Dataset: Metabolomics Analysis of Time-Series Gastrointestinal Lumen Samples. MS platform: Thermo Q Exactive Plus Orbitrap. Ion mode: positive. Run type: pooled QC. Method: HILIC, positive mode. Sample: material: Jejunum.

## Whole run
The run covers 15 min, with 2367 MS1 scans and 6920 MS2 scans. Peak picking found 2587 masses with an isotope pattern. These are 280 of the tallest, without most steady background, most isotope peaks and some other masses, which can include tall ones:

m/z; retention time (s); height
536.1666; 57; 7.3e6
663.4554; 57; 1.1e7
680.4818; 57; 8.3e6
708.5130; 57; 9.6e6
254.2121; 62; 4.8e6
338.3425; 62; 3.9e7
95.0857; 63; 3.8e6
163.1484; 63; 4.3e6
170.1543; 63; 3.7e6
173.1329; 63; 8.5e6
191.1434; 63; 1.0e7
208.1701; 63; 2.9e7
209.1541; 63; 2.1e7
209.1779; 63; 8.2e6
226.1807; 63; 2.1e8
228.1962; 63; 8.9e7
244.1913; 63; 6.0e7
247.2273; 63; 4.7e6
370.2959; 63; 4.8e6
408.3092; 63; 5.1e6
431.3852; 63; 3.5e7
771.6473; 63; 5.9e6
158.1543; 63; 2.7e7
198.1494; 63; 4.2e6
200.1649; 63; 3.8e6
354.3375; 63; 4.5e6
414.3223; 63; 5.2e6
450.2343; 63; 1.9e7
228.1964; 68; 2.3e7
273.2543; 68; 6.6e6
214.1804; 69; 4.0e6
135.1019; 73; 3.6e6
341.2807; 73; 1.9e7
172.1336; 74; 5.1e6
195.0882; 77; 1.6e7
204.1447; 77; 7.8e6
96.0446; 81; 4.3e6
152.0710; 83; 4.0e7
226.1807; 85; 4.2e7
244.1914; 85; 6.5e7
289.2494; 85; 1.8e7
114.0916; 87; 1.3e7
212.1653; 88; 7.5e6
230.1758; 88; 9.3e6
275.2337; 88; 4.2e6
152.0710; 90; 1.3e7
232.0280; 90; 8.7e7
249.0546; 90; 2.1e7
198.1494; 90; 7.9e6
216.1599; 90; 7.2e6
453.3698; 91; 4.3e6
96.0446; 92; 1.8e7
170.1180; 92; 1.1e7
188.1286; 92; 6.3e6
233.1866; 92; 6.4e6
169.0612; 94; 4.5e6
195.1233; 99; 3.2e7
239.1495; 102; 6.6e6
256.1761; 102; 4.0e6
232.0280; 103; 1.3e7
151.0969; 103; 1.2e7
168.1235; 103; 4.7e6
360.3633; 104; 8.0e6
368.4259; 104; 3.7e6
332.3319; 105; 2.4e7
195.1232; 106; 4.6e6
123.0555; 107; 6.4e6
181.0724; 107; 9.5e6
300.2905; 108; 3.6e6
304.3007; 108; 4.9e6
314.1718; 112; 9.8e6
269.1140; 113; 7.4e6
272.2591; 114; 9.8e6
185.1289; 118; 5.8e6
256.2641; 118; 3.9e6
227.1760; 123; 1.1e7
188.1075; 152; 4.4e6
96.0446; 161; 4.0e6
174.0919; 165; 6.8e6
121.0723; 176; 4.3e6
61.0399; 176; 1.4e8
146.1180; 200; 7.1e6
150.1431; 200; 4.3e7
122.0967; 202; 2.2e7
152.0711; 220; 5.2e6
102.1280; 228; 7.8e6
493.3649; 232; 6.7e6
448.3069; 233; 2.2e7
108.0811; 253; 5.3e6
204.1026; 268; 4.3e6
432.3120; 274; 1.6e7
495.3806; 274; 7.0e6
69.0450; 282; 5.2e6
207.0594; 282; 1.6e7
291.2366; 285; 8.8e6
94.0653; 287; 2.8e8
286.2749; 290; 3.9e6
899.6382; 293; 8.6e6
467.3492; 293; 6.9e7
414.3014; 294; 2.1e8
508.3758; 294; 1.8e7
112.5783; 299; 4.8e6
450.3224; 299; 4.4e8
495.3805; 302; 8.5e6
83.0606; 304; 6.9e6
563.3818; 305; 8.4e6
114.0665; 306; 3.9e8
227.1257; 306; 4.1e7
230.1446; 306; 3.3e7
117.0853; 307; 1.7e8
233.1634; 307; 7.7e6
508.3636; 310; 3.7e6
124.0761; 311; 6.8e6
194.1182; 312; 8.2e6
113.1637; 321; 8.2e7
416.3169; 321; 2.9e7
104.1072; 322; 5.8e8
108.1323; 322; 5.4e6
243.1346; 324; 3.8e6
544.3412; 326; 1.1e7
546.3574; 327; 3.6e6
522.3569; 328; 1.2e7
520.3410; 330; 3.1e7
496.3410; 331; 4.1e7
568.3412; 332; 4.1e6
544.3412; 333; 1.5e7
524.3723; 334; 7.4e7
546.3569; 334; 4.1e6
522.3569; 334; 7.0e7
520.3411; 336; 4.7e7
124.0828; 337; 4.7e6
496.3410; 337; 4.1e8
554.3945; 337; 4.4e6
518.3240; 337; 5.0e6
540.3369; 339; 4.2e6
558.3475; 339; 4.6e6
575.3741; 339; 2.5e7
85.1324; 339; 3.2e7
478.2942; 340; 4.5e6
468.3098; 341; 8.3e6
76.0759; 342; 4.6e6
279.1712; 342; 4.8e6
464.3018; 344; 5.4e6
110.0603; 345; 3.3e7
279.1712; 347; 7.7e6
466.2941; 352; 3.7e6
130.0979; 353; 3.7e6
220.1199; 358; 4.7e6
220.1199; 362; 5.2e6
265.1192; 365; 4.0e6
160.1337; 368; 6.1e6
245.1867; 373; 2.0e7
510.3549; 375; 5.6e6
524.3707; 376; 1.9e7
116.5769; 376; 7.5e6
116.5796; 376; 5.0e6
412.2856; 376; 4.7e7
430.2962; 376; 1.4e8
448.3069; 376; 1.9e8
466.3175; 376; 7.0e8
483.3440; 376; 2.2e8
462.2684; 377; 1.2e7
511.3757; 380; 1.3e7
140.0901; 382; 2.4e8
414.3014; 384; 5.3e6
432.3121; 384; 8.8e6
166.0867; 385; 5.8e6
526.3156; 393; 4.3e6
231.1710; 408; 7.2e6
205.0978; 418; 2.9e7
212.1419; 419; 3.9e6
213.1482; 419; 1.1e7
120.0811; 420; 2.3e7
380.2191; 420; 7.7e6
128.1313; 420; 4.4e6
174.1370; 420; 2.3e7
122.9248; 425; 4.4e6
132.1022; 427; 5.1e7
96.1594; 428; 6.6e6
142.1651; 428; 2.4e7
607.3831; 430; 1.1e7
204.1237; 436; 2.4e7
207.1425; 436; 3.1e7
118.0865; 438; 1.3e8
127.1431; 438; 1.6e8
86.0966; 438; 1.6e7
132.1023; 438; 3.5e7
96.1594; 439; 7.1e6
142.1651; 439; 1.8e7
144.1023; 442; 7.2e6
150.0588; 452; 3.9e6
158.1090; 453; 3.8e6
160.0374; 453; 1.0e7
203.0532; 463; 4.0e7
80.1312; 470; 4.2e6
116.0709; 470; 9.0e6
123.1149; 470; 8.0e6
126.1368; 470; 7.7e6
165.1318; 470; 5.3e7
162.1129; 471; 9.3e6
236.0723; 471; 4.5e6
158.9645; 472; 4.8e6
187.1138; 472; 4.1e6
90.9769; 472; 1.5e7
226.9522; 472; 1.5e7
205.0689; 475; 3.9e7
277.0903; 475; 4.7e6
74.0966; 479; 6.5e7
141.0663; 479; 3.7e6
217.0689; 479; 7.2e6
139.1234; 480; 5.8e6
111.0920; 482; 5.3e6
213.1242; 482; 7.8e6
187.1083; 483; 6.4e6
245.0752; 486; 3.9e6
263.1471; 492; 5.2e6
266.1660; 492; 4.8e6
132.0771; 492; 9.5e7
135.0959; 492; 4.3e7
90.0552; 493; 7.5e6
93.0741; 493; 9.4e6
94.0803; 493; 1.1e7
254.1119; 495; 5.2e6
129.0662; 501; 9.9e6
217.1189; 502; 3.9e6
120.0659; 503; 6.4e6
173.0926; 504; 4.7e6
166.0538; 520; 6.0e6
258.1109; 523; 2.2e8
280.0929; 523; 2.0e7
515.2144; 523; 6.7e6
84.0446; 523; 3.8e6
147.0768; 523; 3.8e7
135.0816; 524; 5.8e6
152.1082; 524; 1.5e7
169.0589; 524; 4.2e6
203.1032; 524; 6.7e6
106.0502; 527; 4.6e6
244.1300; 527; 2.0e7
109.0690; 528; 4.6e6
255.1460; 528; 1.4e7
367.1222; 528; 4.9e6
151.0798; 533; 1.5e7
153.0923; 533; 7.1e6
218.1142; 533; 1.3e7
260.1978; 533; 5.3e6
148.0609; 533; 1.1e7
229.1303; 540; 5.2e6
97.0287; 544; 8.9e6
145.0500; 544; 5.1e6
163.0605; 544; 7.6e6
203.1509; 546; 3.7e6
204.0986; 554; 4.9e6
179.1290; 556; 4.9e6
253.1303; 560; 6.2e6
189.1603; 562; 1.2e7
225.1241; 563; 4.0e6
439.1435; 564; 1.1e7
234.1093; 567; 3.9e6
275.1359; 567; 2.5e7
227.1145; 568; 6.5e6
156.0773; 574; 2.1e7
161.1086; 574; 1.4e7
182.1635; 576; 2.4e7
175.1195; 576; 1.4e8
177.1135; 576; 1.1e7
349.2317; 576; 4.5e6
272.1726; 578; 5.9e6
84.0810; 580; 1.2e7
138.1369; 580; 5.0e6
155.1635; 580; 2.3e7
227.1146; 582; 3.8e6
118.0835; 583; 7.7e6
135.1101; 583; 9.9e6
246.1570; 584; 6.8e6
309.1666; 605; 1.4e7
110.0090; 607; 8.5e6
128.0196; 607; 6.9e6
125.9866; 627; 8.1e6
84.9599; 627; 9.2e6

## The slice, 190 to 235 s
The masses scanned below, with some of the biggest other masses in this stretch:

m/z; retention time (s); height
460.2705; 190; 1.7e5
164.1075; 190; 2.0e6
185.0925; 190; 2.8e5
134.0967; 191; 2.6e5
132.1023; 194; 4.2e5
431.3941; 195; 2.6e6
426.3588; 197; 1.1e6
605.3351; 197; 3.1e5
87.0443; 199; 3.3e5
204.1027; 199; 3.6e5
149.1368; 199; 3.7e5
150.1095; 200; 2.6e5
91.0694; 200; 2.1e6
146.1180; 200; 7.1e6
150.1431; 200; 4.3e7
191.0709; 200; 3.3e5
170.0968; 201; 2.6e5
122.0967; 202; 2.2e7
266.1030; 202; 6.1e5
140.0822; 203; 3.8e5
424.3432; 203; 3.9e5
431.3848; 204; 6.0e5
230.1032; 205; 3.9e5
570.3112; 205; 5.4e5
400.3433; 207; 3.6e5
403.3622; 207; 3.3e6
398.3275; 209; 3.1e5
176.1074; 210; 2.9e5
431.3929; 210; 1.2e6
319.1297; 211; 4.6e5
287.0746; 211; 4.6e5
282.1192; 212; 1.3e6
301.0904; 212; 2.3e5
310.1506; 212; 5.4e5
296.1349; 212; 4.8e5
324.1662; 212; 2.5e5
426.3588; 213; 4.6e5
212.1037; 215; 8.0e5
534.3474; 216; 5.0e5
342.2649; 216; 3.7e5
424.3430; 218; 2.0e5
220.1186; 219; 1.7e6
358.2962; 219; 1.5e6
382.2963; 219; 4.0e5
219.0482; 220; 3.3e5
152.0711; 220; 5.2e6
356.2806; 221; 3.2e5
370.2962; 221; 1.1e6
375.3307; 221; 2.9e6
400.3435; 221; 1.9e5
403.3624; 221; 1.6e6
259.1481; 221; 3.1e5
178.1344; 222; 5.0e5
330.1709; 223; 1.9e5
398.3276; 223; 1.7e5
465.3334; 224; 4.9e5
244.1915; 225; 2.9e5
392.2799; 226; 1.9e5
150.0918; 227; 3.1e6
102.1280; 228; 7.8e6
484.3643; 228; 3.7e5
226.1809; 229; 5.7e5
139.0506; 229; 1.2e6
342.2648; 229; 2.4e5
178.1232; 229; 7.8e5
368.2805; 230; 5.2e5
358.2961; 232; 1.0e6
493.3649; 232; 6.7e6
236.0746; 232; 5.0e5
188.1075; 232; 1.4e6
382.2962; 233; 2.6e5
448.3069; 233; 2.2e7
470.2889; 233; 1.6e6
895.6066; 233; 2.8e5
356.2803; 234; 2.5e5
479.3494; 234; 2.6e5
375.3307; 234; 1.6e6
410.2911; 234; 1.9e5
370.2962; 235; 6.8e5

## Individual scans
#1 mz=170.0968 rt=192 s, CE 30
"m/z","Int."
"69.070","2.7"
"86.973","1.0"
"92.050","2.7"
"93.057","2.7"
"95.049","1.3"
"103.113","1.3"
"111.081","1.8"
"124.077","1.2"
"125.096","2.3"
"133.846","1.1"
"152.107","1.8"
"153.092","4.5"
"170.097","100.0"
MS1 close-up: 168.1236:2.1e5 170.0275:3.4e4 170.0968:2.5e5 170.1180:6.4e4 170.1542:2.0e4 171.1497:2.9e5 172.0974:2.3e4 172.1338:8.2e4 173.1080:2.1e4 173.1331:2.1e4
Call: Ion formula C12H12N+; adduct and structure open.

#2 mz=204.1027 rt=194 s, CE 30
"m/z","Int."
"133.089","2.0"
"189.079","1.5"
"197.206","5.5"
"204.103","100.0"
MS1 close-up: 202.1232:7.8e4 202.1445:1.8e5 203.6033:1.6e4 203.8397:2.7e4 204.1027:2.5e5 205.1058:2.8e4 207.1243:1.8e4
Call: Ion formula C12H14NO2+; adduct and structure open. This scan alone may not settle the call.

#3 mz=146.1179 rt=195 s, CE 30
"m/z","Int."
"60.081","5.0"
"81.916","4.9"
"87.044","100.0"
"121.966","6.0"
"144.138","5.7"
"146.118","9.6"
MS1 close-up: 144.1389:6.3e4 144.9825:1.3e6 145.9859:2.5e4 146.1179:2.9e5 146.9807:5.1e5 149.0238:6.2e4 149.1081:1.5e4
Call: [M]+ of C7H16NO2, probably Acetylcholine, CC(=O)OCC[N+](C)(C)C. Class: Organonitrogen compounds.
Structure candidates for C7H16NO2 [M]+, most likely first:
- Acetylcholine, CC(=O)OCC[N+](C)(C)C, p=81%
- something else, p=19%
Annotated peaks:
- 146.118 = precursor
- 87.044 = C4H7O2+ (piece *CCOC(C)=O)
- 60.081 = C3H10N+ protonated trimethylamine

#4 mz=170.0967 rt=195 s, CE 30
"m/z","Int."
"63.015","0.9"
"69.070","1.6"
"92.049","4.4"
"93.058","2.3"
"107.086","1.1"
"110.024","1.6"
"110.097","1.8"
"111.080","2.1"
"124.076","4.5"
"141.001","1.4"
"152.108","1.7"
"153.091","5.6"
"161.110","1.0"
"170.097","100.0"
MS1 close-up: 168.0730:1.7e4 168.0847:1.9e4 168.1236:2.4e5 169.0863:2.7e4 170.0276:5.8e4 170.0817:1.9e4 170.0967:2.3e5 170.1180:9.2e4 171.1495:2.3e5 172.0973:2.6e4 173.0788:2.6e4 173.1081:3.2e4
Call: Ion formula C12H12N+; adduct and structure open.

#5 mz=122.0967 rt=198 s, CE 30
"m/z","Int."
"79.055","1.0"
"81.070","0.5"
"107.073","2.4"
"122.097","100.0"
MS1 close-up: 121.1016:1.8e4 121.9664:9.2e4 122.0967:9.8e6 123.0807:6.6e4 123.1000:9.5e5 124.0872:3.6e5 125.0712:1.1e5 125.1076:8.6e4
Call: Ion C8H12N+, likely [M+H]+ of C8H11N; structure open.
Structure candidates for C8H11N [M+H]+, most likely first:
- 2,4,6-Trimethylpyridine, Cc1cc(C)nc(C)c1, p=37%
- 2,4-Dimethylaniline, Cc1ccc(N)c(C)c1, p=13%
- 3,5-Xylidine, Cc1cc(C)cc(N)c1, p=10%
- something else, p=40%
Annotated peaks:
- 122.097 = precursor
- 107.073 = C7H9N+•
- 81.070 = C6H9+ (C2H3N lost)
- 79.055 = C6H7+ (C2H5N lost)

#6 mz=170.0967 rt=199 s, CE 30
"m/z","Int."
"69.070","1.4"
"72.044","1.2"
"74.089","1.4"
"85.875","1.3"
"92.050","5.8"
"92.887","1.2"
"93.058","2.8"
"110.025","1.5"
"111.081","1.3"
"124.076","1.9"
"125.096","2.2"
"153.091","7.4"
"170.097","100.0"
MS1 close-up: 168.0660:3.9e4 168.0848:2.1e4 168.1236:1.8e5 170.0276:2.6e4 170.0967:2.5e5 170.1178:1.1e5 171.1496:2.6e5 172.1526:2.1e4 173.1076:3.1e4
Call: Ion formula C12H12N+; adduct and structure open.

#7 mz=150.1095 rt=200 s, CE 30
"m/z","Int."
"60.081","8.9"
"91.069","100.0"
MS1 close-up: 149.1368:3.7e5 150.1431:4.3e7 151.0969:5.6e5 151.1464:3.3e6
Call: Tentative composition C10H14N+. The selected precursor is its M+2 isotope peak. The spectrum may be mixed.

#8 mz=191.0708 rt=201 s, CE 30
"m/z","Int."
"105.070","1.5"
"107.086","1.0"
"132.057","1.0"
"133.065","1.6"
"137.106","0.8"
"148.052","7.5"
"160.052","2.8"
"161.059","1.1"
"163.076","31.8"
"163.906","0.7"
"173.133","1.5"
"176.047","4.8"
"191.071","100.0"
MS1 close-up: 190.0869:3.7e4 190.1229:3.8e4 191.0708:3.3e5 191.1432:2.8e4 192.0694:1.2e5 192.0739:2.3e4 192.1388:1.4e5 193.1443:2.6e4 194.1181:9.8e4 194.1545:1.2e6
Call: Ion formula C11H11O3+; adduct and structure open. Class: Cinnamic acids and derivatives.
Annotated peaks:
- 191.071 = precursor
- 176.047 = C10H8O3+•
- 163.076 = C10H11O2+ (CO lost)
- 148.052 = C9H8O2+•
- 133.065 = C9H9O+ (C2H2O2 lost)
- 105.070 = C8H9+ (C3H2O3 lost)

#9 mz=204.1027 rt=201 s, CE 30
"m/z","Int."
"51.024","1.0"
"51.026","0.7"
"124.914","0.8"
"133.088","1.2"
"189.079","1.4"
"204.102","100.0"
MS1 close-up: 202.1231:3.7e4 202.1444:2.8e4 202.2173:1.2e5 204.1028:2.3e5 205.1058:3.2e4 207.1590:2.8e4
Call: Ion formula C12H14NO2+; adduct and structure open. This scan alone may not settle the call.
Structure candidates for C12H13NO2 [M+H]+, most likely first:
- 7-(Dimethylamino)-4-methylcoumarin, Cc1cc(=O)oc2cc(N(C)C)ccc12, p=31%
- 3,6-dimethyl-7-(methylamino)chromen-2-one, CNc1cc2oc(=O)c(C)cc2cc1C, p=3%
- something else, p=66%
Annotated peaks:
- 204.102 = precursor
- 189.079 = C11H11NO2+•
- 51.024 = C4H3+

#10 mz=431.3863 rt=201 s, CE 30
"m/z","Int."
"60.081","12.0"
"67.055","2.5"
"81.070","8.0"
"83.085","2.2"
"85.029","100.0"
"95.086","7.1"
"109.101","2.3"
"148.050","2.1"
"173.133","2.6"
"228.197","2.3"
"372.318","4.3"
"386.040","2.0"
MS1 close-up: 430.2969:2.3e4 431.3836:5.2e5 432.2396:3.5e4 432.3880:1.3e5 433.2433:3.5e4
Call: By mass alone: 95.086 C7H11+, 85.029 C4H5O2+, 81.070 C6H9+, 60.081 C3H10N+. Formula candidates: C24H51N2O4+ 0.42. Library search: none.

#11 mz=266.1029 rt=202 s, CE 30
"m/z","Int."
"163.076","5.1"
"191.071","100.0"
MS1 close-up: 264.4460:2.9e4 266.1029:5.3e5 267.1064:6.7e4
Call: Ion formula C13H16NO5+; adduct and structure open.
Annotated peaks:
- 191.071 = C11H11O3+ (C2H5NO2 lost)
- 163.076 = C10H11O2+

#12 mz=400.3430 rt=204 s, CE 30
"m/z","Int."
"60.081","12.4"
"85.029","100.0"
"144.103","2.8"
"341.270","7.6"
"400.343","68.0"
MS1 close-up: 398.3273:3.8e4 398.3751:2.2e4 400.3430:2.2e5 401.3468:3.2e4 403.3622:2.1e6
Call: Ion formula C23H46NO4+; adduct and structure open.
Annotated peaks:
- 400.343 = precursor
- 341.270 = C20H37O4+ (C3H9N lost)
- 85.029 = C4H5O2+
- 60.081 = C3H10N+

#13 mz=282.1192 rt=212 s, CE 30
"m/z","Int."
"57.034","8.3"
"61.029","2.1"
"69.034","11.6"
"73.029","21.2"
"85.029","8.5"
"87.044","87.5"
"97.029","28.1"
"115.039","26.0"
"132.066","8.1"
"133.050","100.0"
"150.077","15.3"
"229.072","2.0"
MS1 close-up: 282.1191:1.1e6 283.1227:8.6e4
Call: Ion formula C10H20NO8+; adduct and structure open.
Annotated peaks:
- 150.077 = C5H12NO4+
- 133.050 = C5H9O4+
- 115.039 = C5H7O3+
- 97.029 = C5H5O2+
- 87.044 = C4H7O2+
- 85.029 = C4H5O2+
- 73.029 = C3H5O2+
- 69.034 = C4H5O+
- 57.034 = C3H5O+

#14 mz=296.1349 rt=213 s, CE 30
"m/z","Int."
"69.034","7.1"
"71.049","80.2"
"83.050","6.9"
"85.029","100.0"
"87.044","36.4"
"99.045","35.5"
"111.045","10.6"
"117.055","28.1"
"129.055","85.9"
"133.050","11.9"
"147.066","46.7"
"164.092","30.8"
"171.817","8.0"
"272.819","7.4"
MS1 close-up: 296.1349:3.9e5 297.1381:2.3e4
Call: Ion formula C11H22NO8+; adduct and structure open.
Annotated peaks:
- 164.092 = C6H14NO4+
- 147.066 = C6H11O4+
- 133.050 = C5H9O4+
- 129.055 = C6H9O3+
- 117.055 = C5H9O3+
- 111.045 = C6H7O2+
- 99.045 = C5H7O2+
- 87.044 = C4H7O2+
- 85.029 = C4H5O2+
- 83.050 = C5H7O+
- 71.049 = C4H7O+
- 69.034 = C4H5O+

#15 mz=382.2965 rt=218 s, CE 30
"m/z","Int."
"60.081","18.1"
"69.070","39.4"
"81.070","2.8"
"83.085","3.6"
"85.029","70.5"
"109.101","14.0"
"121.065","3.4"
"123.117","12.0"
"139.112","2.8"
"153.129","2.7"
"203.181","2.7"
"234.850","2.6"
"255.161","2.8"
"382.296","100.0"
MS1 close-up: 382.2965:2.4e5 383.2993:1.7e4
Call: Ion formula C22H40NO4+; adduct and structure open.
Annotated peaks:
- 382.296 = precursor
- 123.117 = C9H15+
- 121.065 = C8H9O+
- 109.101 = C8H13+
- 85.029 = C4H5O2+
- 83.085 = C6H11+
- 69.070 = C5H9+
- 60.081 = C3H10N+

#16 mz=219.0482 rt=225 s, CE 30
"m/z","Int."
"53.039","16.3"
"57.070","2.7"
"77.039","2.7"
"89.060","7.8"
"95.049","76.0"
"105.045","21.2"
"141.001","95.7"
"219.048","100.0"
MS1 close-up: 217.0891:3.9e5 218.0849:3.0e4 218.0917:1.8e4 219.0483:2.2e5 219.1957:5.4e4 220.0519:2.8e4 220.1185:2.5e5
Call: Ion formula C12H11O2S+; adduct and structure open.
Annotated peaks:
- 219.048 = precursor
- 141.001 = C6H5O2S+ (C6H6 lost)
- 95.049 = C6H7O+
- 53.039 = C4H5+

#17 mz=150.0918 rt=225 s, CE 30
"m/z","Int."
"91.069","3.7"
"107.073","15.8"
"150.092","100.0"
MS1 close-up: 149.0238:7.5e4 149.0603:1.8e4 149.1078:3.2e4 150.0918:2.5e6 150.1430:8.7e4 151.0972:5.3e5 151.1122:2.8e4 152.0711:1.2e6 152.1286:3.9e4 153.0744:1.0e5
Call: Ion formula C9H12NO+; adduct and structure open.
Annotated peaks:
- 150.092 = precursor
- 107.073 = C7H9N+•

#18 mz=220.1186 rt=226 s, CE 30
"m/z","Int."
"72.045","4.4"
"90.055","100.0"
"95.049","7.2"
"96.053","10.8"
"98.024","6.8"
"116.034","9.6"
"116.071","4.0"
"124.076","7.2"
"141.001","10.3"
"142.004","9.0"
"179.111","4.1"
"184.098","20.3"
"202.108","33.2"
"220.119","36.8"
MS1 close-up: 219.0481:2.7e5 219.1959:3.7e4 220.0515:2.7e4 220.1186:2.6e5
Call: Neutral formula C9H17NO5 ([M+H]+); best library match pantothenic acid, SMILES CC(C)(CO)C(O)C(=O)NCCC(=O)O.
Annotated peaks:
- 220.119 = precursor
- 202.108 = C9H16NO4+ (H2O lost)
- 184.098 = C9H14NO3+ (2 H2O lost)
- 124.076 = C7H10NO+
- 116.034 = C4H6NO3+ (piece *C(=O)NCCC(=O)O)
- 98.024 = C4H4NO2+
- 90.055 = C3H8NO2+
- 72.045 = C3H6NO+

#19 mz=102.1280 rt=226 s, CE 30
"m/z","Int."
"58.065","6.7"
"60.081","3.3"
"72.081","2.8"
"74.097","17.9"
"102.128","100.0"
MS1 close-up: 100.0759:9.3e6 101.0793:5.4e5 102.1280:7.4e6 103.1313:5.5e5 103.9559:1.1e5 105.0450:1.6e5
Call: Ion C6H16N+, likely [M+H]+ of C6H15N; structure open.
Structure candidates for C6H15N [M+H]+, most likely first:
- Triethylamine, CCN(CC)CC, p=45%
- something else, p=55%
Annotated peaks:
- 102.128 = precursor
- 74.097 = C4H12N+ (C2H4 lost)
- 72.081 = C4H10N+ (C2H6 lost)
- 60.081 = C3H10N+ (C3H6 lost)
- 58.065 = C3H8N+ (C3H8 lost)

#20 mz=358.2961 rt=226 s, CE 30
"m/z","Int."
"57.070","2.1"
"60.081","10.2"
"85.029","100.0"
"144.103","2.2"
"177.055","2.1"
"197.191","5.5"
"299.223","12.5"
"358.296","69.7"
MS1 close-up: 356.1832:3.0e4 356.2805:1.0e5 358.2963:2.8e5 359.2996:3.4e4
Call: acylcarnitine; CAR 13:0; C20H39NO4; [M+H]+. The spectrum gives chain length, not branching or attachment site.
Annotated peaks:
- 358.296 = precursor
- 299.223 = C17H31O4+ (C3H9N lost)
- 197.191 = C13H25O+
- 85.029 = C4H5O2+
- 60.081 = C3H10N+

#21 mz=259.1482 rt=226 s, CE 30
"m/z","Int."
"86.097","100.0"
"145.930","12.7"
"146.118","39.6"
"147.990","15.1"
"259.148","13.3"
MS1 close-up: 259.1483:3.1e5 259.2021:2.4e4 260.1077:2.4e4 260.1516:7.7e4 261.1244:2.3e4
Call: Ion formula C12H23N2O2S+; adduct and structure open. This ion alone may not settle the call.
Annotated peaks:
- 259.148 = precursor
- 146.118 = C7H16NO2+
- 86.097 = C5H12N+

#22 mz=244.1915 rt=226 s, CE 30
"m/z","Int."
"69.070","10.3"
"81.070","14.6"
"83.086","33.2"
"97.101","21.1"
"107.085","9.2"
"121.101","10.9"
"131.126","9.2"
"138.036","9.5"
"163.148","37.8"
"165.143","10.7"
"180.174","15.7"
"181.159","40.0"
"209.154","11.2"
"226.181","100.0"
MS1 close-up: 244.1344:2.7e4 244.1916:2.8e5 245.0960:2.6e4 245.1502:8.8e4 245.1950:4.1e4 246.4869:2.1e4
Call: Ion C13H26NO3+, likely [M+H]+ of C13H25NO3; structure open. Class: Fatty Acyls.
Structure candidates for C13H25NO3 [M+H]+, most likely first:
- 12-formamidododecanoic acid, O=CNCCCCCCCCCCCC(=O)O, p=16%
- N-Undecanoylglycine, CCCCCCCCCCC(=O)NCC(=O)O, p=9%
- 13-amino-13-oxotridecanoic acid, NC(=O)CCCCCCCCCCCC(=O)O (in silico), p=3%
- something else, p=72%
Annotated peaks:
- 226.181 = C13H24NO2+ (H2O lost)
- 209.154 = C13H21O2+ (H2O + NH3 lost)
- 181.159 = C12H21O+ (CH5NO2 lost)
- 180.174 = C12H22N+ (CH2O2 + H2O lost)
- 163.148 = C12H19+
- 121.101 = C9H13+
- 107.085 = C8H11+
- 97.101 = C7H13+
- 83.086 = C6H11+
- 81.070 = C6H9+
- 69.070 = C5H9+

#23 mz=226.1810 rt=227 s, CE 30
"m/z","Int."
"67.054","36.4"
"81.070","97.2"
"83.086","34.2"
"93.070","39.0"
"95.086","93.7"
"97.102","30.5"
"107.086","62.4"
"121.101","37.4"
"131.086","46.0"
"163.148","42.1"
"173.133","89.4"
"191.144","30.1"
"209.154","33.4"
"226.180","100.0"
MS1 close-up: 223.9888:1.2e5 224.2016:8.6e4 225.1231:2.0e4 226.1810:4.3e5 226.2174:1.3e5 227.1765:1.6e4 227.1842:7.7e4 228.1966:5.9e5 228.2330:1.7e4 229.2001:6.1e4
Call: Ion formula C13H24NO2+; adduct and structure open.
Annotated peaks:
- 226.180 = precursor
- 209.154 = C13H21O2+ (NH3 lost)
- 191.144 = C13H19O+ (H2O + NH3 lost)
- 173.133 = C13H17+ (2 H2O + NH3 lost)
- 163.148 = C12H19+ (CH5NO2 lost)
- 131.086 = C10H11+
- 121.101 = C9H13+
- 107.086 = C8H11+
- 97.102 = C7H13+
- 95.086 = C7H11+
- 93.070 = C7H9+
- 83.086 = C6H11+
- 81.070 = C6H9+
- 67.054 = C5H7+

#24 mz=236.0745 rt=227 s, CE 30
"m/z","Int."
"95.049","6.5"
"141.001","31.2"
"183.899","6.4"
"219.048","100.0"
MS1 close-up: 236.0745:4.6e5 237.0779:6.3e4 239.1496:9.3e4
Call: [M+NH4]+ of C12H10O2S: Diphenylsulfone, O=S(=O)(c1ccccc1)c1ccccc1.
Structure candidates for C12H10O2S [M+NH4]+, most likely first:
- Diphenylsulfone, O=S(=O)(c1ccccc1)c1ccccc1, p=95%
- something else, p=5%
Annotated peaks:
- 219.048 = C12H11O2S+ (NH3 lost)
- 141.001 = C6H5O2S+ (piece *S(=O)(=O)c1ccccc1)
- 95.049 = C6H7O+

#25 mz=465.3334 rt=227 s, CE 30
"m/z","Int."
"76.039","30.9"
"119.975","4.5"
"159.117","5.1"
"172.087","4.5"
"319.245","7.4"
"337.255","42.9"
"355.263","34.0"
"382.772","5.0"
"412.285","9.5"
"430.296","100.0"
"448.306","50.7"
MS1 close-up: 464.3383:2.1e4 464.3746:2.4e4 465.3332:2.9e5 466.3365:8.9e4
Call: Ion C26H45N2O5+, likely [M+NH4]+ of C26H41NO5; structure open. Class: Steroids and steroid derivatives.
Structure candidates for C26H41NO5 [M+NH4]+, most likely first:
- 7-oxo-glycolithocholate, CC(CCC(=O)NCC(=O)O)C1CCC2C3C(=O)CC4CC(O)CCC4(C)C3CCC12C, p=49%
- CC(CCC(=O)NCC(=O)O)C1CCC2C3CCC4CC(O)CCC4(C)C3CC(=O)C12C (in silico), p=4%
- something else, p=47%
Annotated peaks:
- 448.306 = C26H42NO5+ (NH3 lost)
- 430.296 = C26H40NO4+ (H2O + NH3 lost)
- 412.285 = C26H38NO3+ (2 H2O + NH3 lost)
- 355.263 = C24H35O2+
- 159.117 = C12H15+
- 76.039 = C2H6NO2+

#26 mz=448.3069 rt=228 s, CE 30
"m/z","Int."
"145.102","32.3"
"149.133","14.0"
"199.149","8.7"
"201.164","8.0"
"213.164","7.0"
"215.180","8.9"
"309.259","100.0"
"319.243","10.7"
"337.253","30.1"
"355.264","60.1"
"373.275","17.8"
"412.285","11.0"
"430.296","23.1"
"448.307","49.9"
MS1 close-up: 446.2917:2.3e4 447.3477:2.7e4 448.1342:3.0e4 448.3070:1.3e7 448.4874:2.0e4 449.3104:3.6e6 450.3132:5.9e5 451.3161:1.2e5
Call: Ion formula C26H42NO5+; adduct and structure open.
Annotated peaks:
- 448.307 = precursor
- 430.296 = C26H40NO4+ (H2O lost)
- 412.285 = C26H38NO3+ (2 H2O lost)
- 373.275 = C24H37O3+ (C2H5NO2 lost)
- 355.264 = C24H35O2+ (C2H7NO3 lost)
- 337.253 = C24H33O+
- 319.243 = C24H31+
- 309.259 = C23H33+
- 215.180 = C16H23+
- 213.164 = C16H21+
- 201.164 = C15H21+
- 199.149 = C15H19+
- 149.133 = C11H17+
- 145.102 = C11H13+

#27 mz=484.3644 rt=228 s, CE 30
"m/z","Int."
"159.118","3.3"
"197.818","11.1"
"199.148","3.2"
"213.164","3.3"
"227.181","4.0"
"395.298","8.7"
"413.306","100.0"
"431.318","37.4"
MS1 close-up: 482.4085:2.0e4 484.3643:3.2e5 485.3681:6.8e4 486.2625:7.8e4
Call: Ion C27H50NO6+, likely [M+NH4]+ of C27H46O6; structure open. Class: Steroids and steroid derivatives.
Structure candidates for C27H46O6 [M+NH4]+, most likely first:
- CC(CCC(O)C(C)C(=O)O)C1CCC2C3C(O)CC4CC(O)CCC4(C)C3CC(O)C12C, p=24%
- CC(CCCC(CO)C(=O)O)C1CCC2C3C(O)CC4CC(O)CCC4(C)C3CC(O)C12C, p=13%
- CC(CC(O)CC(C)C1CCC2C3C(O)CC4CC(O)CCC4(C)C3CC(O)C12C)C(=O)O, p=4%
- CC(CCCC(C)C1CCC2C3C(O)CC4CC(O)C(O)CC4(C)C3CC(O)C12C)C(=O)O, p=3%
- something else, p=56%
Annotated peaks:
- 413.306 = C27H41O3+
- 227.181 = C17H23+

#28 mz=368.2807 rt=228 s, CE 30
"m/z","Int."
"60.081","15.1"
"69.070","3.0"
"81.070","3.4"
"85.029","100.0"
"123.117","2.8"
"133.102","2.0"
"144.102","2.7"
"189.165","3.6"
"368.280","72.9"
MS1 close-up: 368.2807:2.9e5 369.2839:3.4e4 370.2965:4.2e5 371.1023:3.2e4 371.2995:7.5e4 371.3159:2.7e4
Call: Ion formula C21H38NO4+; adduct and structure open.
Annotated peaks:
- 368.280 = precursor
- 85.029 = C4H5O2+
- 60.081 = C3H10N+

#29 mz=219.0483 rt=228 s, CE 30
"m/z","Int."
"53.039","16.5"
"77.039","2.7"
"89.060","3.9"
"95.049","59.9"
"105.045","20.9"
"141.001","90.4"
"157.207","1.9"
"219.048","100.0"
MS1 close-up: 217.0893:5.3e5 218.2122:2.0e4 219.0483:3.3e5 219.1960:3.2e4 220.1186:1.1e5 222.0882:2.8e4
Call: Ion C12H11O2S+, likely [M+H]+ of C12H10O2S; structure open.
Structure candidates for C12H10O2S [M+H]+, most likely first:
- Diphenylsulfone, O=S(=O)(c1ccccc1)c1ccccc1, p=45%
- something else, p=55%
Annotated peaks:
- 219.048 = precursor
- 141.001 = C6H5O2S+ (C6H6 lost)
- 95.049 = C6H7O+
- 53.039 = C4H5+

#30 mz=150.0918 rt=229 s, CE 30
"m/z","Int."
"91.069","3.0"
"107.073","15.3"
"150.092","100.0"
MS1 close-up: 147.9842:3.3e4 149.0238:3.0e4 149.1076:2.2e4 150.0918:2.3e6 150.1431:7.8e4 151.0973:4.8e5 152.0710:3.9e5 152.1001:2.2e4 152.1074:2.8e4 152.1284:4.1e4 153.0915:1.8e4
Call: Ion formula C9H12NO+; adduct and structure open.
Annotated peaks:
- 150.092 = precursor
- 107.073 = C7H9N+•

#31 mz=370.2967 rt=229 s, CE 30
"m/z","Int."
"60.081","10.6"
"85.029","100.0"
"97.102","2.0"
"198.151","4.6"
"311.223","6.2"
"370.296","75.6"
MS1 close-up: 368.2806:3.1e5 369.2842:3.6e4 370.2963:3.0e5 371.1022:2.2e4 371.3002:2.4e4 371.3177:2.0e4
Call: Level 3: CAR 14:1 | C21H39NO4 | [M+H]+. The chain is known only by its carbons and double bonds.
Annotated peaks:
- 370.296 = precursor
- 311.223 = C18H31O4+ (C3H9N lost)
- 85.029 = C4H5O2+
- 60.081 = C3H10N+

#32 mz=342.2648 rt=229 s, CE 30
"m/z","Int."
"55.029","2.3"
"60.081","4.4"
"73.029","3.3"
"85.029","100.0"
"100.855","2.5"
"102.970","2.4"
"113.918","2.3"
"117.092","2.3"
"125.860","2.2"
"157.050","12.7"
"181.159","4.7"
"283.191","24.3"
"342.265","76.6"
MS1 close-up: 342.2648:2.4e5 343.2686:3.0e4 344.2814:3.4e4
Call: [M+H]+ of CAR 12:1, C19H35NO4 (rule-based lipid annotation).
Annotated peaks:
- 342.265 = precursor
- 283.191 = C16H27O4+ (C3H9N lost)
- 181.159 = C12H21O+
- 157.050 = C7H9O4+
- 85.029 = C4H5O2+
- 60.081 = C3H10N+

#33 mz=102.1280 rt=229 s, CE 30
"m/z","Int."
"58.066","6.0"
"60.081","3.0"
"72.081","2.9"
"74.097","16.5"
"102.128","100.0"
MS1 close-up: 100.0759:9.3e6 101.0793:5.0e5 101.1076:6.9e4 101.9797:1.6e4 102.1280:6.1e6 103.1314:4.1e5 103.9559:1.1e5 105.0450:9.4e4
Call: Ion C6H16N+, likely [M+H]+ of C6H15N; structure open. Class: Organonitrogen compounds.
Structure candidates for C6H15N [M+H]+, most likely first:
- Triethylamine, CCN(CC)CC, p=45%
- something else, p=55%
Annotated peaks:
- 102.128 = precursor
- 74.097 = C4H12N+ (C2H4 lost)
- 72.081 = C4H10N+ (C2H6 lost)
- 60.081 = C3H10N+ (C3H6 lost)
- 58.066 = C3H8N+ (C3H8 lost)

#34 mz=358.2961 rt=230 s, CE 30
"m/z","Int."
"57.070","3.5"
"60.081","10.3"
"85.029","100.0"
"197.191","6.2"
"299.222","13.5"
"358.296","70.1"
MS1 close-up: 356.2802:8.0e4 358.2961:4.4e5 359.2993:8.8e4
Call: Level 3: CAR 13:0 | C20H39NO4 | [M+H]+.
Annotated peaks:
- 358.296 = precursor
- 299.222 = C17H31O4+ (C3H9N lost)
- 197.191 = C13H25O+
- 85.029 = C4H5O2+
- 60.081 = C3H10N+

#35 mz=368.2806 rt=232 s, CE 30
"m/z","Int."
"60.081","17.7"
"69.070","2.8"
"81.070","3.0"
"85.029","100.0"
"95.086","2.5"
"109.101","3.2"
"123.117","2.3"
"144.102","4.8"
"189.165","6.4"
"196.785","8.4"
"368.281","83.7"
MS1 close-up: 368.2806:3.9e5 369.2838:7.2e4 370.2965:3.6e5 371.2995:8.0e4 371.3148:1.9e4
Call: Ion formula C21H38NO4+; adduct and structure open. Class: Fatty Acyls.
Annotated peaks:
- 368.281 = precursor
- 189.165 = C14H21+
- 144.102 = C7H14NO2+
- 85.029 = C4H5O2+
- 60.081 = C3H10N+

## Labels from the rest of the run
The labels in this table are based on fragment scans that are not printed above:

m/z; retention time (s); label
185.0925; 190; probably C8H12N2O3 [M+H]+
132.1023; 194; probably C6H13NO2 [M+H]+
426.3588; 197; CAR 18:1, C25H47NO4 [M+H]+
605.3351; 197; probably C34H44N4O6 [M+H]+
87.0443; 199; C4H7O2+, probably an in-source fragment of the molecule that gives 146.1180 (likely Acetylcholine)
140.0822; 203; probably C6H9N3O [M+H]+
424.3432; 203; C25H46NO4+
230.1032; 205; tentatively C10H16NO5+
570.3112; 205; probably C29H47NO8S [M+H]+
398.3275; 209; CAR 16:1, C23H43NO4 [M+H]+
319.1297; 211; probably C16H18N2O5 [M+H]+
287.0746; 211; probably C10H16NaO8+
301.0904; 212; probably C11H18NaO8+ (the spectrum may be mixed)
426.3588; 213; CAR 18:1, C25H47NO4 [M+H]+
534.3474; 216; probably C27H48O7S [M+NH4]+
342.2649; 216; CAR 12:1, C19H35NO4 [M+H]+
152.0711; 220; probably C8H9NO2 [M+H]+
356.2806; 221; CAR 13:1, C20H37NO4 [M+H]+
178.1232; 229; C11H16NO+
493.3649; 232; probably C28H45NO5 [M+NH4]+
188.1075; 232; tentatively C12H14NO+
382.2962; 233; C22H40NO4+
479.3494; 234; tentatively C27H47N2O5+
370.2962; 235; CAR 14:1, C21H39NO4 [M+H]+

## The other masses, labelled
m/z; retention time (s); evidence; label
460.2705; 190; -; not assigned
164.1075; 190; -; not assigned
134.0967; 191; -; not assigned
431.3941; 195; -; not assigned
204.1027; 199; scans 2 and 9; probably C12H14NO2+
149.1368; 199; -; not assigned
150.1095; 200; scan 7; perhaps an isotope peak of C10H14N+
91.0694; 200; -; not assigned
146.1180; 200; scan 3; likely Acetylcholine, C7H16NO2 [M]+
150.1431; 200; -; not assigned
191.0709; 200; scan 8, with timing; C11H11O3+, probably an in-source fragment of the molecule that gives 266.1030 (C13H16NO5+)
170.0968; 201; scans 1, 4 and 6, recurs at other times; probably C12H12N+ (perhaps background, or a peak's tail)
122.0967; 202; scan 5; probably C8H11N [M+H]+
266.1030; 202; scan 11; C13H16NO5+
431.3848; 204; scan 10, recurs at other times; not assigned (perhaps background, or a peak's tail)
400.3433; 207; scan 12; C23H46NO4+
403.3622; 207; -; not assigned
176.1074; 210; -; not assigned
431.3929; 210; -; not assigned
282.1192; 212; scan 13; C10H20NO8+
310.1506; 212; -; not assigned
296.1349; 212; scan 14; C11H22NO8+
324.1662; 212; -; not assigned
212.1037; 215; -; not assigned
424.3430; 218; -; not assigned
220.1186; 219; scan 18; putatively pantothenic acid, C9H17NO5 [M+H]+
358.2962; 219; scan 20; CAR 13:0, C20H39NO4 [M+H]+
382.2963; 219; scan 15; C22H40NO4+
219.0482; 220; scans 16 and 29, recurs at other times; probably C12H10O2S [M+H]+ (perhaps background, or a peak's tail)
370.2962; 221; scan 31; CAR 14:1, C21H39NO4 [M+H]+
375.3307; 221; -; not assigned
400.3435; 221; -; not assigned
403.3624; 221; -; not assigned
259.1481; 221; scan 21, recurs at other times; probably C12H23N2O2S+ (perhaps background, or a peak's tail)
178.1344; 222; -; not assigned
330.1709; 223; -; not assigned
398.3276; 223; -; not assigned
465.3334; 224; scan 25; probably C26H41NO5 [M+NH4]+
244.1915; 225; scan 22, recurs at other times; probably C13H25NO3 [M+H]+ (perhaps background, or a peak's tail)
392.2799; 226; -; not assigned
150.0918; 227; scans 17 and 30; C9H12NO+
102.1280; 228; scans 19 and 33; probably C6H15N [M+H]+
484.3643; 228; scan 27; probably C27H46O6 [M+NH4]+
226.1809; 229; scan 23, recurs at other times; C13H24NO2+ (perhaps background, or a peak's tail)
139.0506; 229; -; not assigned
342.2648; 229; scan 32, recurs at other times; CAR 12:1, C19H35NO4 [M+H]+ (perhaps background, or a peak's tail)
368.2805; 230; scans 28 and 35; C21H38NO4+
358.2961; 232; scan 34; CAR 13:0, C20H39NO4 [M+H]+
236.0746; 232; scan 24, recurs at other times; Diphenylsulfone, C12H10O2S [M+NH4]+, usually a lab contaminant (perhaps background, or a peak's tail)
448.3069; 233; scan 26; C26H42NO5+, which with 470.2889 and 895.6066 fits [M+H]+ of C26H41NO5
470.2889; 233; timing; probably [M+Na]+ of the molecule that gives 448.3069 (C26H41NO5)
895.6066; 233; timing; probably [2M+H]+ of the molecule that gives 448.3069 (C26H41NO5)
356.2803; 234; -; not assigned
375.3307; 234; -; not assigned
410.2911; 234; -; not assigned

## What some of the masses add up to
- At 200 s, 2 masses probably come from one molecule, likely Acetylcholine (C7H16NO2): 146.1180 [M]+ and 87.0443 fragment.
- At 233 s, 3 masses probably come from one molecule, C26H41NO5: 448.3069 [M+H]+, 470.2889 [M+Na]+ and 895.6066 [2M+H]+.